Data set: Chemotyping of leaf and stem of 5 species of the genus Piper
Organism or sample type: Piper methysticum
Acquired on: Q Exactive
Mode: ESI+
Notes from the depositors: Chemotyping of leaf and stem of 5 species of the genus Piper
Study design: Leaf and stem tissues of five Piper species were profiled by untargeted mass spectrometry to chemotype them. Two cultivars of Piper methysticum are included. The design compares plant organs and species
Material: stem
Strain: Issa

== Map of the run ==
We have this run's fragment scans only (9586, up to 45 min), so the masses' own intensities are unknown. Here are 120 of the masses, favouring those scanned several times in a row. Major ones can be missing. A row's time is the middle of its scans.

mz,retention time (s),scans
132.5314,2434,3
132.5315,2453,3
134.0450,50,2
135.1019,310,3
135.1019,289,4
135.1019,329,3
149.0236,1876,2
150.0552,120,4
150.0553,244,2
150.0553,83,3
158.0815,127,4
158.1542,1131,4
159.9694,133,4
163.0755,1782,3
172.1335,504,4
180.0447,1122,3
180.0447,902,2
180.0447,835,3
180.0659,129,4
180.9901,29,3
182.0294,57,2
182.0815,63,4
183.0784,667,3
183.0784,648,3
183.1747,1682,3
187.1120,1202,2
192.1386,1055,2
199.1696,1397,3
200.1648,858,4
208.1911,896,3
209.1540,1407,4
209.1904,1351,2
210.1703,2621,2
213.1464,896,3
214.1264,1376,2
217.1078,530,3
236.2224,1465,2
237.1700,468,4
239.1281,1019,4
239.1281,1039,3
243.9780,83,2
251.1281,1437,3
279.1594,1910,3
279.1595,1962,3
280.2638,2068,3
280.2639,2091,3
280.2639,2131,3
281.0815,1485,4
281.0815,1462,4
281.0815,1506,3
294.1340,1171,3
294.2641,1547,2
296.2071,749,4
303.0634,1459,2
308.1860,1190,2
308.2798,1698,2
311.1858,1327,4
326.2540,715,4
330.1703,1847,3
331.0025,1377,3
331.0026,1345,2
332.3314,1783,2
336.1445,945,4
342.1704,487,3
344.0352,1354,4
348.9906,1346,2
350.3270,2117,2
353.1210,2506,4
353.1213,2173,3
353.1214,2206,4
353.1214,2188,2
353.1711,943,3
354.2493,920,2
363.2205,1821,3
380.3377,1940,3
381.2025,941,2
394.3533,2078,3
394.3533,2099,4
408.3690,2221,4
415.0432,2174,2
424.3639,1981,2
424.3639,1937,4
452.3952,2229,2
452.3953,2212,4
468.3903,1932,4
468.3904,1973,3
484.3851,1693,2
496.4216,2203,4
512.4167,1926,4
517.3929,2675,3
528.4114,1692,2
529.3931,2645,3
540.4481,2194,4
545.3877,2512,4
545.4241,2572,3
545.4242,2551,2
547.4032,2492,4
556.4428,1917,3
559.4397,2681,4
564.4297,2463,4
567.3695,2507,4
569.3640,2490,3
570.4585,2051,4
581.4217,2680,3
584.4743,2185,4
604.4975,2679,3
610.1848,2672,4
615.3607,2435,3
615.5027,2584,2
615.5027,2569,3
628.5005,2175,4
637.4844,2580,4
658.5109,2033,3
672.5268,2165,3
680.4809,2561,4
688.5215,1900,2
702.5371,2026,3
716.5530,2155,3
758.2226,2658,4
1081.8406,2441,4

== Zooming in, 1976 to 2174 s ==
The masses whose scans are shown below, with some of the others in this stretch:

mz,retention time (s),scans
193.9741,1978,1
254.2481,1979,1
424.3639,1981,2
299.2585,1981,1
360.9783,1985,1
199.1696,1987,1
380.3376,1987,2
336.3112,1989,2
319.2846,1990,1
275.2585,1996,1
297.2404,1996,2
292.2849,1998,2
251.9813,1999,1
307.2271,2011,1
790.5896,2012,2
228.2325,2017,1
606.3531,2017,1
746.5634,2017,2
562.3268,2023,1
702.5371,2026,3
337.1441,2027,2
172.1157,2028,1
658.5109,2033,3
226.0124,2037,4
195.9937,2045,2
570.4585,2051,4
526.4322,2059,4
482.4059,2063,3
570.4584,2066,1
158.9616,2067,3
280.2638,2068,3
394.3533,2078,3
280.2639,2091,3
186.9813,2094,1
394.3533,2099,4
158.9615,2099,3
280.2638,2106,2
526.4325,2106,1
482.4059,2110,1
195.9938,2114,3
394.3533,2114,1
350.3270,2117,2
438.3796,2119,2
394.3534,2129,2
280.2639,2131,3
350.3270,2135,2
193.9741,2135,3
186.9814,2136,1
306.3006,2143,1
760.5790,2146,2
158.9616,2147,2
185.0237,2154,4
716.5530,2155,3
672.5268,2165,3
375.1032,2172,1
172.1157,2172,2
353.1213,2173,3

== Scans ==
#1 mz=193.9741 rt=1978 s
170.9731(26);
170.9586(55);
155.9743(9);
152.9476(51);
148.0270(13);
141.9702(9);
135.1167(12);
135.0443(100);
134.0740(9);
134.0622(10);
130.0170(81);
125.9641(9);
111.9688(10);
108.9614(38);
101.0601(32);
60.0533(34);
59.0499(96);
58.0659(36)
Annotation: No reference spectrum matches. No formula scored well.

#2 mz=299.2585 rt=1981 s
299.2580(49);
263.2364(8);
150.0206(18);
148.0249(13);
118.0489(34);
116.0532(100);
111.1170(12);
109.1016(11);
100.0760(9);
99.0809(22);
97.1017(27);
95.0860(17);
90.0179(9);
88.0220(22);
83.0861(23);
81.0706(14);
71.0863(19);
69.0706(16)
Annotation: The ion is C18H35O3+.

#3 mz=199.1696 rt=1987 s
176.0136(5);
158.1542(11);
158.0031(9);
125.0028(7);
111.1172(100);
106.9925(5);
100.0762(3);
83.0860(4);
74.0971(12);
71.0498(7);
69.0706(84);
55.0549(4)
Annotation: Likely formula C12H22O2 ([M+H]+, ion C12H23O2+).
Peak assignments:
- 111.1172 = C8H15+ (C4H8O2 lost)
- 83.0860 = C6H11+ (C6H12O2 lost)
- 71.0498 = C4H7O+ (C8H16O lost)
- 69.0706 = C5H9+ (C7H14O2 lost)
- 55.0549 = C4H7+ (C8H16O2 lost)

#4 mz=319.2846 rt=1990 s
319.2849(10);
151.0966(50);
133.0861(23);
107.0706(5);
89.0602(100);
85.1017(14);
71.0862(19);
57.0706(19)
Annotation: Neutral formula C18H38O4 ([M+H]+); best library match Triethylene Glycol Monododecyl Ether, SMILES C(CCCCCCCC)CCCOCCOCCOCCO. Branching and double-bond position are not determined by this spectrum.
Peak assignments:
- 319.2849 = precursor
- 151.0966 = C6H15O4+ (C12H24 lost)
- 107.0706 = C4H11O3+
- 85.1017 = C6H13+
- 71.0862 = C5H11+
- 57.0706 = C4H9+

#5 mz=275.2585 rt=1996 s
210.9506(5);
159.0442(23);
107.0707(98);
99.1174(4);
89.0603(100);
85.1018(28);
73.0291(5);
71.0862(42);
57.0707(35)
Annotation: Likely 2-(2-dodecoxyethoxy)ethanol, CCCCCCCCCCCCOCCOCCO or a close isomer (C16H34O3, [M+H]+). Likely class: Organooxygen compounds.
Peak assignments:
- 107.0707 = C4H11O3+ (C12H24 lost)
- 85.1018 = C6H13+ (C10H22O3 lost)
- 73.0291 = C3H5O2+
- 71.0862 = C5H11+
- 57.0707 = C4H9+

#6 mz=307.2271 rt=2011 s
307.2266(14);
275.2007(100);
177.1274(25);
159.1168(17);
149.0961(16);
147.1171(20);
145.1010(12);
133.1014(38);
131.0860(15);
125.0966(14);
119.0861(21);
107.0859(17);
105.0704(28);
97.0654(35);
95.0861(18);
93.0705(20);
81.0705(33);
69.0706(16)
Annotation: The ion is C19H31O3+.
Peak assignments:
- 307.2266 = precursor
- 275.2007 = C18H27O2+ (CH4O lost)
- 177.1274 = C12H17O+ (C7H14O2 lost)
- 159.1168 = C12H15+ (C7H16O3 lost)
- 149.0961 = C10H13O+ (C9H18O2 lost)
- 147.1171 = C11H15+ (C8H16O3 lost)
- 145.1010 = C11H13+ (C8H18O3 lost)
- 133.1014 = C10H13+ (C9H18O3 lost)
- 131.0860 = C10H11+ (C9H20O3 lost)
- 125.0966 = C8H13O+ (C11H18O2 lost)
- 119.0861 = C9H11+ (C10H20O3 lost)
- 107.0859 = C8H11+
- 105.0704 = C8H9+
- 97.0654 = C6H9O+
- 95.0861 = C7H11+
- 93.0705 = C7H9+
- 81.0705 = C6H9+
- 69.0706 = C5H9+

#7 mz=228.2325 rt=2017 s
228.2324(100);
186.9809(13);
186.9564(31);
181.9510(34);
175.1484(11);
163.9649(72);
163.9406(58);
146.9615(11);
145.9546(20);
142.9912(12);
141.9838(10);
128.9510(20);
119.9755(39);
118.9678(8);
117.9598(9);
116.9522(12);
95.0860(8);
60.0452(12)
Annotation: Best ion formula, uncertain: C14H30NO+. The call may need more than this one scan. Some main peaks are unassigned, so the spectrum may be mixed.

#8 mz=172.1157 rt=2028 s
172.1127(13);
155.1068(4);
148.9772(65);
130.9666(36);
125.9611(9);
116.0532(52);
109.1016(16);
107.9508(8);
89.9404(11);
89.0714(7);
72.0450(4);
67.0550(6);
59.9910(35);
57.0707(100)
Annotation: Likely formula C9H17NS ([M+H]+, ion C9H18NS+).
Candidates for C9H17NS [M+H]+, with the chance of each:
- 1-isothiocyanato-2,4,4-trimethylpentane, CC(CN=C=S)CC(C)(C)C (0.12)
- 1-isothiocyanatooctane, CCCCCCCCN=C=S (0.11)
- CC(C)CCCCCN=C=S (in silico) (0.09)
- 1-isothiocyanato-2-methylheptane, CCCCCC(C)CN=C=S (0.03)
- not listed (0.65)
Peak assignments:
- 116.0532 = C5H10NS+ (C4H8 lost)
- 109.1016 = C8H13+ (CH5NS lost)
- 67.0550 = C5H7+ (C4H11NS lost)
- 59.9910 = CH2NS+ (C8H16 lost)
- 57.0707 = C4H9+ (C5H9NS lost)

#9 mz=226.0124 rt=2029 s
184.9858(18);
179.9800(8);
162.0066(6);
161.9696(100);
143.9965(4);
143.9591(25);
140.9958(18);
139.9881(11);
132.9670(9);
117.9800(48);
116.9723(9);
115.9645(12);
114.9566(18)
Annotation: Reads as inorganic or metal-containing ion.

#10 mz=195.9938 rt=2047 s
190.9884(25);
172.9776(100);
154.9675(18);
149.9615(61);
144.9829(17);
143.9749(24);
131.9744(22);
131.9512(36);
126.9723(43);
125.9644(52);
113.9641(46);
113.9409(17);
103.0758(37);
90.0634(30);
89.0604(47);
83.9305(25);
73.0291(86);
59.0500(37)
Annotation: Reads as inorganic or metal-containing ion.

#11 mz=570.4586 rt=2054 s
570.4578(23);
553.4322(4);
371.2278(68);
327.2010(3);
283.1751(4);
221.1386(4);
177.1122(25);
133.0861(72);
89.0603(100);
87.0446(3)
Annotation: Likely formula C29H60O9 ([M+NH4]+, ion C29H64NO9+). Likely class: Organooxygen compounds.
Candidates for C29H60O9 [M+NH4]+, with the chance of each:
- CCCCCCCCCCCC(C)OCCOCCOCCOCCOCCOCCOCCOCCO (0.26)
- CCCCCCCCCCCCCOCCOCCOCCOCCOCCOCCOCCOCCO (0.14)
- CCCCCCCCCCC(CC)OCCOCCOCCOCCOCCOCCOCCOCCO (in silico) (0.04)
- CCCCCCC(CCCCCC)OCCOCCOCCOCCOCCOCCOCCOCCO (in silico) (0.03)
- not listed (0.53)
Peak assignments:
- 570.4578 = precursor
- 371.2278 = C16H35O9+ (C13H29N lost)
- 177.1122 = C8H17O4+
- 133.0861 = C6H13O3+
- 89.0603 = C4H9O2+

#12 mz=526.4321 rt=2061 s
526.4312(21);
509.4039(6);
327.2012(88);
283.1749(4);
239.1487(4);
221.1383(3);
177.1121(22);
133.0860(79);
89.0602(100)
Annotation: Likely formula C27H56O8 ([M+NH4]+, ion C27H60NO8+). Likely class: Organooxygen compounds.
Candidates for C27H56O8 [M+NH4]+, with the chance of each:
- CCCCCCCCCCCCCOCCOCCOCCOCCOCCOCCOCCO (0.19)
- CCCCCCCCCCCC(C)OCCOCCOCCOCCOCCOCCOCCO (in silico) (0.10)
- not listed (0.71)
Peak assignments:
- 526.4312 = precursor
- 509.4039 = C27H57O8+ (NH3 lost)
- 327.2012 = C14H31O8+ (C13H29N lost)
- 239.1487 = C10H23O6+

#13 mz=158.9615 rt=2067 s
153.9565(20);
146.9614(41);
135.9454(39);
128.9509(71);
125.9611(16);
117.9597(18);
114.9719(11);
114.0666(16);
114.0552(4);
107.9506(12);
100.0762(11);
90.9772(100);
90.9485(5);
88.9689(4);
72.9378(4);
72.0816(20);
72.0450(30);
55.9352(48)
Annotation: Reads as salt cluster ion.

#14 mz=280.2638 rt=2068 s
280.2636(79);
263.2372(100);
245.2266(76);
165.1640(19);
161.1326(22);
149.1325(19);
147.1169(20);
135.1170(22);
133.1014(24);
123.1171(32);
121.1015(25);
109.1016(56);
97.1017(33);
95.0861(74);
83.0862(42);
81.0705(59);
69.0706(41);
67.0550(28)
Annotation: The ion is C18H34NO+. Likely class: Fatty Acyls.
Peak assignments:
- 280.2636 = precursor
- 263.2372 = C18H31O+ (NH3 lost)
- 245.2266 = C18H29+ (H2O + NH3 lost)
- 165.1640 = C12H21+ (C6H13NO lost)
- 149.1325 = C11H17+ (C7H17NO lost)
- 147.1169 = C11H15+
- 135.1170 = C10H15+ (C8H19NO lost)
- 133.1014 = C10H13+
- 123.1171 = C9H15+ (C9H19NO lost)
- 121.1015 = C9H13+ (C9H21NO lost)
- 109.1016 = C8H13+ (C10H21NO lost)
- 97.1017 = C7H13+ (C11H21NO lost)
- 95.0861 = C7H11+ (C11H23NO lost)
- 83.0862 = C6H11+ (C12H23NO lost)
- 81.0705 = C6H9+ (C12H25NO lost)
- 69.0706 = C5H9+
- 67.0550 = C5H7+

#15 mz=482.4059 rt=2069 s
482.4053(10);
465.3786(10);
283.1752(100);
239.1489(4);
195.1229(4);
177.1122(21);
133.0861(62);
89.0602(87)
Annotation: Likely formula C25H52O7 ([M+NH4]+, ion C25H56NO7+). Likely class: Organooxygen compounds.
Candidates for C25H52O7 [M+NH4]+, with the chance of each:
- CCCCCCCCCCCCCOCCOCCOCCOCCOCCOCCO (0.28)
- CCCCCCCCCCCC(C)OCCOCCOCCOCCOCCOCCO (in silico) (0.06)
- not listed (0.66)
Peak assignments:
- 482.4053 = precursor
- 465.3786 = C25H53O7+ (NH3 lost)
- 283.1752 = C12H27O7+ (C13H29N lost)
- 195.1229 = C8H19O5+

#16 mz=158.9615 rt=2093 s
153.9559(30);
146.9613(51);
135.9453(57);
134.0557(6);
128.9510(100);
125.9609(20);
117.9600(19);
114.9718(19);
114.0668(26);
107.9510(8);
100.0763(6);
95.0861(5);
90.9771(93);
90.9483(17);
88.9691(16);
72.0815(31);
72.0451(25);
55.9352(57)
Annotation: Reads as salt cluster ion.

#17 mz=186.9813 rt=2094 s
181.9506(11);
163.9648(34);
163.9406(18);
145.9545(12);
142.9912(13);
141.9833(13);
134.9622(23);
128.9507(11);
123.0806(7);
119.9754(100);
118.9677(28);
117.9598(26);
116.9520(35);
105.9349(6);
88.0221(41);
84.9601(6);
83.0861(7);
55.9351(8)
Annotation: Reads as inorganic or metal-containing ion.

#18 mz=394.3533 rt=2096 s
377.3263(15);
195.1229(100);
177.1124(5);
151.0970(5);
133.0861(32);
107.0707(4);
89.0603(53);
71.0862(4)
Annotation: Likely formula C21H44O5 ([M+NH4]+, ion C21H48NO5+). Likely class: Organooxygen compounds.
Peak assignments:
- 377.3263 = C21H45O5+ (NH3 lost)
- 195.1229 = C8H19O5+ (C13H29N lost)
- 151.0970 = C6H15O4+
- 107.0707 = C4H11O3+
- 71.0862 = C5H11+

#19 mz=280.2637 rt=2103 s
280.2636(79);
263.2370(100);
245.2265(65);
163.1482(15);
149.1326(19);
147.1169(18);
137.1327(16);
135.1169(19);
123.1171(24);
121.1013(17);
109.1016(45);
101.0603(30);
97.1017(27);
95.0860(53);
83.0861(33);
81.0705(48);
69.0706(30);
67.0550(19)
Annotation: The ion is C18H34NO+.
Peak assignments:
- 280.2636 = precursor
- 263.2370 = C18H31O+ (NH3 lost)
- 245.2265 = C18H29+ (H2O + NH3 lost)
- 163.1482 = C12H19+ (C6H15NO lost)
- 149.1326 = C11H17+ (C7H17NO lost)
- 147.1169 = C11H15+
- 137.1327 = C10H17+ (C8H17NO lost)
- 135.1169 = C10H15+ (C8H19NO lost)
- 123.1171 = C9H15+ (C9H19NO lost)
- 121.1013 = C9H13+ (C9H21NO lost)
- 109.1016 = C8H13+ (C10H21NO lost)
- 97.1017 = C7H13+ (C11H21NO lost)
- 95.0860 = C7H11+ (C11H23NO lost)
- 83.0861 = C6H11+ (C12H23NO lost)
- 81.0705 = C6H9+ (C12H25NO lost)
- 69.0706 = C5H9+
- 67.0550 = C5H7+

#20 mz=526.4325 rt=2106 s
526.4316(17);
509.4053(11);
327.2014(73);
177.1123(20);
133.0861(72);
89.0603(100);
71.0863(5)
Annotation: Likely formula C27H56O8 ([M+NH4]+, ion C27H60NO8+). Likely class: Organooxygen compounds.
Candidates for C27H56O8 [M+NH4]+, with the chance of each:
- CCCCCCCCCCCCCOCCOCCOCCOCCOCCOCCOCCO (0.19)
- CCCCCCCCCCCC(C)OCCOCCOCCOCCOCCOCCOCCO (in silico) (0.10)
- not listed (0.71)
Peak assignments:
- 526.4316 = precursor
- 509.4053 = C27H57O8+ (NH3 lost)
- 327.2014 = C14H31O8+ (C13H29N lost)
- 71.0863 = C5H11+

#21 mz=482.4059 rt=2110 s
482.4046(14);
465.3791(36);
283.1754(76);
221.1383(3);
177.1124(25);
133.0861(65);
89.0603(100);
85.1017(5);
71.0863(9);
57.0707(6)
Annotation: Likely formula C25H52O7 ([M+NH4]+, ion C25H56NO7+). Likely class: Organooxygen compounds.
Candidates for C25H52O7 [M+NH4]+, with the chance of each:
- CCCCCCCCCCCCCOCCOCCOCCOCCOCCOCCO (0.28)
- CCCCCCCCCCCC(C)OCCOCCOCCOCCOCCOCCO (in silico) (0.06)
- not listed (0.66)
Peak assignments:
- 482.4046 = precursor
- 465.3791 = C25H53O7+ (NH3 lost)
- 283.1754 = C12H27O7+ (C13H29N lost)
- 85.1017 = C6H13+
- 71.0863 = C5H11+
- 57.0707 = C4H9+

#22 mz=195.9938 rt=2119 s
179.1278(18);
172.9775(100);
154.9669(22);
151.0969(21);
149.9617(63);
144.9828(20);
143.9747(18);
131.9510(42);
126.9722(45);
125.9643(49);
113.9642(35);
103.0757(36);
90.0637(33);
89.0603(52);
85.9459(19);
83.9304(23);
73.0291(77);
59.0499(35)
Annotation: Reads as inorganic or metal-containing ion.

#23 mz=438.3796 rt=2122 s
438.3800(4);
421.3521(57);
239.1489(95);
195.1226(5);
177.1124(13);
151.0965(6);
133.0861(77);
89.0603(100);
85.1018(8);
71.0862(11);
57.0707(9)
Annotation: Likely formula C23H48O6 ([M+NH4]+, ion C23H52NO6+). Likely class: Organooxygen compounds.
Peak assignments:
- 438.3800 = precursor
- 421.3521 = C23H49O6+ (NH3 lost)
- 239.1489 = C10H23O6+ (C13H29N lost)
- 195.1226 = C8H19O5+
- 151.0965 = C6H15O4+
- 85.1018 = C6H13+
- 71.0862 = C5H11+
- 57.0707 = C4H9+

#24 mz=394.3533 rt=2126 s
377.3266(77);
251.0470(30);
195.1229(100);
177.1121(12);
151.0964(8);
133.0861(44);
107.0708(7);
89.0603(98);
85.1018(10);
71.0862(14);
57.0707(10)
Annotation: Likely formula C21H44O5 ([M+NH4]+, ion C21H48NO5+). Likely class: Organooxygen compounds.
Peak assignments:
- 377.3266 = C21H45O5+ (NH3 lost)
- 195.1229 = C8H19O5+ (C13H29N lost)
- 151.0964 = C6H15O4+
- 107.0708 = C4H11O3+
- 85.1018 = C6H13+
- 71.0862 = C5H11+
- 57.0707 = C4H9+

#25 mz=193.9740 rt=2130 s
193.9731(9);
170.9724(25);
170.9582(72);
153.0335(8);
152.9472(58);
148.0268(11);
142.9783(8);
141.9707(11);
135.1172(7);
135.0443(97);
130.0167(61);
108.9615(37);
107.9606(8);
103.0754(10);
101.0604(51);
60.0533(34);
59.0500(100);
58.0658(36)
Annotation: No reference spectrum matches. No formula scored well.

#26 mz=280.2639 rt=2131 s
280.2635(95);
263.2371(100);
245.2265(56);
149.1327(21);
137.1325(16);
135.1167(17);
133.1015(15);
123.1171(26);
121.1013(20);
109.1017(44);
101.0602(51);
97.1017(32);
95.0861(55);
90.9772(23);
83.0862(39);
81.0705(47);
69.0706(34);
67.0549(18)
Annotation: The ion is C18H34NO+.
Peak assignments:
- 280.2635 = precursor
- 263.2371 = C18H31O+ (NH3 lost)
- 245.2265 = C18H29+ (H2O + NH3 lost)
- 149.1327 = C11H17+ (C7H17NO lost)
- 137.1325 = C10H17+ (C8H17NO lost)
- 135.1167 = C10H15+ (C8H19NO lost)
- 133.1015 = C10H13+
- 123.1171 = C9H15+ (C9H19NO lost)
- 121.1013 = C9H13+ (C9H21NO lost)
- 109.1017 = C8H13+ (C10H21NO lost)
- 97.1017 = C7H13+ (C11H21NO lost)
- 95.0861 = C7H11+ (C11H23NO lost)
- 83.0862 = C6H11+ (C12H23NO lost)
- 81.0705 = C6H9+ (C12H25NO lost)
- 69.0706 = C5H9+
- 67.0549 = C5H7+

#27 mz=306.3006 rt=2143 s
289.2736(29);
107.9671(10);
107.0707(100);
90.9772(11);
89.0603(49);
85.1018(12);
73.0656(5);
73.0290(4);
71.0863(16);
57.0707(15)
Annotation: Likely formula C17H36O3 ([M+NH4]+, ion C17H40NO3+). Likely class: Organooxygen compounds.
Candidates for C17H36O3 [M+NH4]+, with the chance of each:
- 2-(2-tridecoxyethoxy)ethanol, CCCCCCCCCCCCCOCCOCCO (0.44)
- 2-[2-(11-methyldodecoxy)ethoxy]ethanol, CC(C)CCCCCCCCCCOCCOCCO (0.03)
- not listed (0.53)
Peak assignments:
- 289.2736 = C17H37O3+ (NH3 lost)
- 107.0707 = C4H11O3+ (C13H29N lost)
- 85.1018 = C6H13+
- 73.0656 = C4H9O+
- 71.0863 = C5H11+
- 57.0707 = C4H9+

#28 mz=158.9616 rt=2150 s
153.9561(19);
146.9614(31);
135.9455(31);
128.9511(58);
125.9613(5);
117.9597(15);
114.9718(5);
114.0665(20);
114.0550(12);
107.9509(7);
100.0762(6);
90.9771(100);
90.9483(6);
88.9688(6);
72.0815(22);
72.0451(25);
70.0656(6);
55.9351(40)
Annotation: Reads as salt cluster ion.

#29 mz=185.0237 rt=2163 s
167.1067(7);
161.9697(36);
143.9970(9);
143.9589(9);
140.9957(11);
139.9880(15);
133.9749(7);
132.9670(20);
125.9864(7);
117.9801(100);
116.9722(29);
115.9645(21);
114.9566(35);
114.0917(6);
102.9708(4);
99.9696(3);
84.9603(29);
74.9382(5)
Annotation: Reads as inorganic or metal-containing ion.

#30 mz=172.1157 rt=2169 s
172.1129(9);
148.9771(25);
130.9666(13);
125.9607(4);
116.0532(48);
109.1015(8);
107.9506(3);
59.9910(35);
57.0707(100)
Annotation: Likely formula C9H17NS ([M+H]+, ion C9H18NS+).
Candidates for C9H17NS [M+H]+, with the chance of each:
- 1-isothiocyanato-2,4,4-trimethylpentane, CC(CN=C=S)CC(C)(C)C (0.12)
- 1-isothiocyanatooctane, CCCCCCCCN=C=S (0.11)
- CC(C)CCCCCN=C=S (in silico) (0.09)
- 1-isothiocyanato-2-methylheptane, CCCCCC(C)CN=C=S (0.03)
- not listed (0.65)
Peak assignments:
- 116.0532 = C5H10NS+ (C4H8 lost)
- 109.1015 = C8H13+ (CH5NS lost)
- 59.9910 = CH2NS+ (C8H16 lost)
- 57.0707 = C4H9+ (C5H9NS lost)

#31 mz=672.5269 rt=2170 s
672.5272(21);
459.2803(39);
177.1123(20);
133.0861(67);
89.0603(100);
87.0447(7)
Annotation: Likely formula C34H70O11 ([M+NH4]+, ion C34H74NO11+). Likely class: Organooxygen compounds.
Candidates for C34H70O11 [M+NH4]+, with the chance of each:
- CCCCCCCCCCCCCCOCCOCCOCCOCCOCCOCCOCCOCCOCCOCCO (0.28)
- CCCCCCCCCCCCC(C)OCCOCCOCCOCCOCCOCCOCCOCCOCCOCCO (in silico) (0.05)
- not listed (0.67)
Peak assignments:
- 672.5272 = precursor
- 459.2803 = C20H43O11+
- 177.1123 = C8H17O4+
- 133.0861 = C6H13O3+
- 89.0603 = C4H9O2+
- 87.0447 = C4H7O2+

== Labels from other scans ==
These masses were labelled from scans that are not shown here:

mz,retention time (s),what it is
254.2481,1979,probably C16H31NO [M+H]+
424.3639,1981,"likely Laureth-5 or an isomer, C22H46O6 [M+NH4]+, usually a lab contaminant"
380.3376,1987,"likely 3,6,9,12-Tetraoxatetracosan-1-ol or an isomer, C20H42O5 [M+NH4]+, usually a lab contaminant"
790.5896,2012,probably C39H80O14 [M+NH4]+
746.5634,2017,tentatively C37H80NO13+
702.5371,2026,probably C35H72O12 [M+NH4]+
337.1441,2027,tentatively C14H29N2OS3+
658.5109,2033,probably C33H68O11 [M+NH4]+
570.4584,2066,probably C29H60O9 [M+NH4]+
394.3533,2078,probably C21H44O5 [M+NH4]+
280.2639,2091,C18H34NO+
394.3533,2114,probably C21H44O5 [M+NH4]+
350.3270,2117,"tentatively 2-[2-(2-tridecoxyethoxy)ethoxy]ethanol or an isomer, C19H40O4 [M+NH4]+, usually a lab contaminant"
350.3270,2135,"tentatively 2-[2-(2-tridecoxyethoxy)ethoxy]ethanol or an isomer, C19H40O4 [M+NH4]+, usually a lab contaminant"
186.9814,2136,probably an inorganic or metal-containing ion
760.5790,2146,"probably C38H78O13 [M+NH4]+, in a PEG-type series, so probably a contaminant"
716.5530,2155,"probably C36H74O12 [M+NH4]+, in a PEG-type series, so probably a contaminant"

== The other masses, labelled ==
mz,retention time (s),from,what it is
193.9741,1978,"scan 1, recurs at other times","not assigned (perhaps background, or a peak's tail)"
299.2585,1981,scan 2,probably C18H35O3+
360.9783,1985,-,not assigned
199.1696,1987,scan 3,probably C12H22O2 [M+H]+
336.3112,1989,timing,"probably [M+NH4]+ of the molecule that gives 319.2846 (putatively Triethylene Glycol Monododecyl Ether or an isomer), usually a lab contaminant"
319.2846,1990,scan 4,"putatively Triethylene Glycol Monododecyl Ether or an isomer, C18H38O4 [M+H]+, usually a lab contaminant"
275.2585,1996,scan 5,"likely 2-(2-dodecoxyethoxy)ethanol or an isomer, C16H34O3 [M+H]+, usually a lab contaminant"
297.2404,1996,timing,"probably [M+Na]+ of the molecule that gives 275.2585 (likely 2-(2-dodecoxyethoxy)ethanol or an isomer), usually a lab contaminant"
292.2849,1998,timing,"probably [M+NH4]+ of the molecule that gives 275.2585 (likely 2-(2-dodecoxyethoxy)ethanol or an isomer), usually a lab contaminant"
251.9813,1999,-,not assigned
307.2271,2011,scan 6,C19H31O3+
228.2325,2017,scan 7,tentatively C14H30NO+ (the spectrum may be mixed)
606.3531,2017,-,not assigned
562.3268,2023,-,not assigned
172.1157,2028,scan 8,probably C9H17NS [M+H]+
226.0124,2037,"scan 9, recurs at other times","probably an inorganic or metal-containing ion (perhaps background, or a peak's tail)"
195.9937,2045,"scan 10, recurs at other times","probably an inorganic or metal-containing ion (perhaps background, or a peak's tail)"
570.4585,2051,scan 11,probably C29H60O9 [M+NH4]+
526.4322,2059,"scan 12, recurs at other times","probably C27H56O8 [M+NH4]+ (perhaps background, or a peak's tail)"
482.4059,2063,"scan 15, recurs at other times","probably C25H52O7 [M+NH4]+ (perhaps background, or a peak's tail)"
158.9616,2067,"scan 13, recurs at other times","probably a salt cluster ion (perhaps background, or a peak's tail)"
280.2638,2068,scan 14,C18H34NO+
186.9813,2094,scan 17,probably an inorganic or metal-containing ion
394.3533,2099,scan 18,probably C21H44O5 [M+NH4]+
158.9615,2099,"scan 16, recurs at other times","probably a salt cluster ion (perhaps background, or a peak's tail)"
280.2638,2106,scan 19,C18H34NO+
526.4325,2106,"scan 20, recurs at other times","probably C27H56O8 [M+NH4]+ (perhaps background, or a peak's tail)"
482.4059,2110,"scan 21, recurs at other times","probably C25H52O7 [M+NH4]+ (perhaps background, or a peak's tail)"
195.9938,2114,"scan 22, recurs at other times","probably an inorganic or metal-containing ion (perhaps background, or a peak's tail)"
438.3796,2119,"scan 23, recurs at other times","probably C23H48O6 [M+NH4]+ (perhaps background, or a peak's tail)"
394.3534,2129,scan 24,probably C21H44O5 [M+NH4]+
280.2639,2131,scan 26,C18H34NO+
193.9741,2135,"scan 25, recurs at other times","not assigned (perhaps background, or a peak's tail)"
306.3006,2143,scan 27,probably C17H36O3 [M+NH4]+
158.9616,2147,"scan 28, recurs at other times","probably a salt cluster ion (perhaps background, or a peak's tail)"
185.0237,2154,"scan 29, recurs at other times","probably an inorganic or metal-containing ion (perhaps background, or a peak's tail)"
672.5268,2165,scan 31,"probably C34H70O11 [M+NH4]+, in a PEG-type series, so probably a contaminant"
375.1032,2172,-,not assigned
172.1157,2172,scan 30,probably C9H17NS [M+H]+
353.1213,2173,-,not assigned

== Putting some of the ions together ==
- At 1990 s, 2 masses probably come from one molecule, putatively Triethylene Glycol Monododecyl Ether or an isomer (C18H38O4), usually a lab contaminant: 319.2846 [M+H]+ and 336.3112 [M+NH4]+.
- At 1996 s, 3 masses probably come from one molecule, likely 2-(2-dodecoxyethoxy)ethanol or an isomer (C16H34O3), usually a lab contaminant: 275.2585 [M+H]+, 297.2404 [M+Na]+ and 292.2849 [M+NH4]+.